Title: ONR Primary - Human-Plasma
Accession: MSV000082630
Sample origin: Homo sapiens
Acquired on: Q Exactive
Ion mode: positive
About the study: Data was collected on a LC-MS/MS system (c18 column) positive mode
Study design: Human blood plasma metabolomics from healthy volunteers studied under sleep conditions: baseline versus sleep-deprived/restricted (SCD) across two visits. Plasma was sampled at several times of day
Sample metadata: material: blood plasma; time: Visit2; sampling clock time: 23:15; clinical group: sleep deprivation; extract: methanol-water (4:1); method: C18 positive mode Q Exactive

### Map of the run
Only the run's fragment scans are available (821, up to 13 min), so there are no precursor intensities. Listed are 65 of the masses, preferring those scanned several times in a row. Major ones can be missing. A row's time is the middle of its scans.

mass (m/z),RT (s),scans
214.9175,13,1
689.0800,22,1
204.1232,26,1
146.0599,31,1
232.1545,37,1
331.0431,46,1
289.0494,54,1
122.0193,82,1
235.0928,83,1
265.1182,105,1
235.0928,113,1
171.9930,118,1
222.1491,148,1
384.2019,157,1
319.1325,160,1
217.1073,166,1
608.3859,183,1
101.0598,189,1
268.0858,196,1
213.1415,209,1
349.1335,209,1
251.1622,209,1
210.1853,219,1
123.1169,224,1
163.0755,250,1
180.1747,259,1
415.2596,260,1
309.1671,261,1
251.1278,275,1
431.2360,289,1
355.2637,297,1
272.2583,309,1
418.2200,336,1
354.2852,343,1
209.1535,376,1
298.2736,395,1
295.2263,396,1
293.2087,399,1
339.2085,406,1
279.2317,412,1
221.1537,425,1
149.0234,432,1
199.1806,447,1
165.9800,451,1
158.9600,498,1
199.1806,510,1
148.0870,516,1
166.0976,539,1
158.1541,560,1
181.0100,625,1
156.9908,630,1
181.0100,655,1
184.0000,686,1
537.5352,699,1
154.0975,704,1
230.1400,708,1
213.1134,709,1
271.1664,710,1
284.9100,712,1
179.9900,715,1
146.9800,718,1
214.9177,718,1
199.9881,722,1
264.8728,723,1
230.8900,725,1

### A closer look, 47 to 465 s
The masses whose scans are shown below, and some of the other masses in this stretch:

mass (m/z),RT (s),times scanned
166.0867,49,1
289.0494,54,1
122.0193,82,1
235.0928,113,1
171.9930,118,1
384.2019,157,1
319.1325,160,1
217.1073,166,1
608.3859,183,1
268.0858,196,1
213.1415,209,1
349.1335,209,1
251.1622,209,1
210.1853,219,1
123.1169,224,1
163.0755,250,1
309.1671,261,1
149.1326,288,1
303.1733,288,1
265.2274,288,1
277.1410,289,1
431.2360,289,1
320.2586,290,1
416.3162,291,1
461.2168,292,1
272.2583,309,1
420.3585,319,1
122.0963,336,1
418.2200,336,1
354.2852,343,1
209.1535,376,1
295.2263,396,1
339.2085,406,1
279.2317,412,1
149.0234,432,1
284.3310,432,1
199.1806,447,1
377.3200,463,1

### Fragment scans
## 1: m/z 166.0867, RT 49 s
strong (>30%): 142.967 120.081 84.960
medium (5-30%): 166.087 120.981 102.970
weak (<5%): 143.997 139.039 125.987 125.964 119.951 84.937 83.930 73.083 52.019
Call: Ion formula C9H12NO2+; adduct and structure open. Some main peaks are unassigned, so the spectrum may be mixed.

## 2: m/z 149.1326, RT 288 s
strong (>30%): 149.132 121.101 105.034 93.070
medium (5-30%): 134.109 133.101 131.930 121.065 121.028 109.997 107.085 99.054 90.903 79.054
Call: Ion formula C11H17+; adduct and structure open.
Assigned peaks:
149.132 precursor
134.109 C10H14+•
133.101 C10H13+ (loss of CH4)
121.101 C9H13+ (loss of C2H4)
107.085 C8H11+ (loss of C3H6)
93.070 C7H9+ (loss of C4H8)
79.054 C6H7+ (loss of C5H10)

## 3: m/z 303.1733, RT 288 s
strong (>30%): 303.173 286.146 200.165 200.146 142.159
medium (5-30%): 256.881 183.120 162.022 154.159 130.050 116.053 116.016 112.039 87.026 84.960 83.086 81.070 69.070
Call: Likely 2-[(2-octyl-1,3-thiazolidine-4-carbonyl)amino]acetic acid, CCCCCCCCC1NC(C(=O)NCC(=O)O)CS1 or a close isomer (C14H26N2O3S, [M+H]+).
Assigned peaks:
303.173 precursor
200.165 C11H22NO2+
200.146 C11H22NS+
183.120 C11H19S+
162.022 C5H8NO3S+
154.159 C10H20N+
142.159 C9H20N+
130.050 C5H8NO3+
116.053 C5H10NS+
116.016 C4H6NOS+
112.039 C5H6NO2+
87.026 C4H7S+
83.086 C6H11+
81.070 C6H9+
69.070 C5H9+

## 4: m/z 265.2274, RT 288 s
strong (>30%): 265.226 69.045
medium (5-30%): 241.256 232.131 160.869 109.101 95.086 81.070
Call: C16H29N2O+; most likely C16H28N2O as [M+H]+. No structure assigned.
Assigned peaks:
265.226 precursor
109.101 C8H13+
95.086 C7H11+
81.070 C6H9+
69.045 C3H5N2+
Structure candidates for C16H28N2O [M+H]+, most likely first:
1-imidazol-1-yltridecan-1-one, CCCCCCCCCCCCC(=O)n1ccnc1 (45%)
1-cyclohexyl-2-imidazol-1-yl-4,4-dimethylpentan-3-ol, CC(C)(C)C(O)C(CC1CCCCC1)n1ccnc1 (5%)
not listed (50%)

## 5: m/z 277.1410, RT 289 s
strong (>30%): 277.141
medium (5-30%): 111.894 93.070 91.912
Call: Ion formula C14H22NaO4+; adduct and structure open. Another ion of the same compound would help confirm this.

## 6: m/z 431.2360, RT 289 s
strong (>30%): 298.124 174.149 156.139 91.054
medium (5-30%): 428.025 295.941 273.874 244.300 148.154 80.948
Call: Fragments with one fitting formula: 174.149 C9H20NO2+, 156.139 C9H18NO+, 91.054 C7H7+. No confident formula. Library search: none.

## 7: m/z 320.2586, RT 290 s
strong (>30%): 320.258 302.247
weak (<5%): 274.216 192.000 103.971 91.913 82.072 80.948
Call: Ion formula C20H34NO2+; adduct and structure open. This scan alone may not settle the call.
Assigned peaks:
320.258 precursor
302.247 C20H32NO+ (loss of H2O)
274.216 C18H28NO+ (loss of C2H6O)
Structure candidates for C20H33NO2 [M+H]+, most likely first:
CC(O)C1CCC2C3CCC4NC(=O)CCC4(C)C3CCC12C (7%)
CC12CCCC1C1CCC3CC(=O)NC(CO)CC3(C)C1CC2 (3%)
not listed (90%)

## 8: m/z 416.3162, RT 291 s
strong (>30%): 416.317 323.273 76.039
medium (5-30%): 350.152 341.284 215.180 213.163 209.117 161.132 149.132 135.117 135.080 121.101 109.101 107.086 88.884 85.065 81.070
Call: [M+H-H2O]+ of C26H43NO4, probably Glycolithocholic acid, CC(CCC(=O)NCC(=O)O)C1CCC2C3CCC4CC(O)CCC4(C)C3CCC12C.
Assigned peaks:
416.317 precursor
341.284 C24H37O+ (loss of C2H5NO2)
323.273 C24H35+ (loss of C2H7NO3)
215.180 C16H23+
213.163 C16H21+
209.117 C12H17O3+
161.132 C12H17+
149.132 C11H17+
135.117 C10H15+
135.080 C9H11O+
121.101 C9H13+
109.101 C8H13+
107.086 C8H11+
85.065 C5H9O+
81.070 C6H9+
76.039 C2H6NO2+
Structure candidates for C26H43NO4 [M+H-H2O]+, most likely first:
Glycolithocholic acid, CC(CCC(=O)NCC(=O)O)C1CCC2C3CCC4CC(O)CCC4(C)C3CCC12C (78%)
not listed (22%)

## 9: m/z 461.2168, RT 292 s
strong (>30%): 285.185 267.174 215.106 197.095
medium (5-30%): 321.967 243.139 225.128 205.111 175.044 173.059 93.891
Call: C25H33O8+; most likely C25H32O8 as [M+H]+. No structure assigned.
Assigned peaks:
285.185 C19H25O2+
267.174 C19H23O+
243.139 C16H19O2+
225.128 C16H17O+
215.106 C14H15O2+
197.095 C14H13O+
173.059 C11H9O2+

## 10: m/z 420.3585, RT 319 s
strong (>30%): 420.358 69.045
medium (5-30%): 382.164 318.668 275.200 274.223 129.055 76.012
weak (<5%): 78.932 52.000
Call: Fragments with one fitting formula: 69.045 C3H5N2+. Formula candidates: C25H46N3O2+, score 0.36. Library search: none.

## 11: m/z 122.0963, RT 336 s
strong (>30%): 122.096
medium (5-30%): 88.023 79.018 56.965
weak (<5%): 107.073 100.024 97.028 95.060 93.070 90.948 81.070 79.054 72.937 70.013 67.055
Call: Tentative composition C8H12N+. This spectrum alone may not be enough to confirm it.

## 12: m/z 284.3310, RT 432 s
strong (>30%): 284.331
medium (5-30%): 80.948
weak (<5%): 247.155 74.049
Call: Tentative composition C19H42N+.

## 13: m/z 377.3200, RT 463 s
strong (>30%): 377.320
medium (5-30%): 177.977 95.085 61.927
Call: Tentative composition C28H41+. This scan alone may not settle the call.

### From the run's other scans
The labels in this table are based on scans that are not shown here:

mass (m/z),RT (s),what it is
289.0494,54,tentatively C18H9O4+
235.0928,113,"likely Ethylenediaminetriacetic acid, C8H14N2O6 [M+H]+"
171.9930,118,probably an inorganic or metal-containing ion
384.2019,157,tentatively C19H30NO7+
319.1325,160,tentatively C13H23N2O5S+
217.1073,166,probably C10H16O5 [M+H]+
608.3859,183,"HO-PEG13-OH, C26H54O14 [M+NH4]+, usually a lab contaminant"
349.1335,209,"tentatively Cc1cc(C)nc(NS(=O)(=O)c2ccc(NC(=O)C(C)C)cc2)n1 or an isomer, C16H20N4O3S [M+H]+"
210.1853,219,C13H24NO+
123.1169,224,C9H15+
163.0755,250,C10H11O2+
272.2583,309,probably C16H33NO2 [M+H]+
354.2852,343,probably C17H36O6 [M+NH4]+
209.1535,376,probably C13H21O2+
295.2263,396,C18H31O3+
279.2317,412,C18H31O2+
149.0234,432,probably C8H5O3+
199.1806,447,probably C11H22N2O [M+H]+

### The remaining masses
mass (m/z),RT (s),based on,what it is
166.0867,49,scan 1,probably C9H12NO2+ (the spectrum may be mixed)
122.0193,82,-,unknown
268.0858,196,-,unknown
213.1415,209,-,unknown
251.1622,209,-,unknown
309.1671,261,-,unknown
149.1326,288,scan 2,C11H17+
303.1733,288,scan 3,"likely 2-[(2-octyl-1,3-thiazolidine-4-carbonyl)amino]acetic acid or an isomer, C14H26N2O3S [M+H]+"
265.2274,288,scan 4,probably C16H28N2O [M+H]+
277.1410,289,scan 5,probably C14H22NaO4+
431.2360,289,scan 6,unknown
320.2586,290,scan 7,probably C20H34NO2+
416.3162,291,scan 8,"likely Glycolithocholic acid, C26H43NO4 [M+H-H2O]+"
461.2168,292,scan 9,probably C25H32O8 [M+H]+
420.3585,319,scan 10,unknown
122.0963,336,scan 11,tentatively C8H12N+
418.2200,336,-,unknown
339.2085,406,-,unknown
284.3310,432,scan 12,tentatively C19H42N+
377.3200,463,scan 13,tentatively C28H41+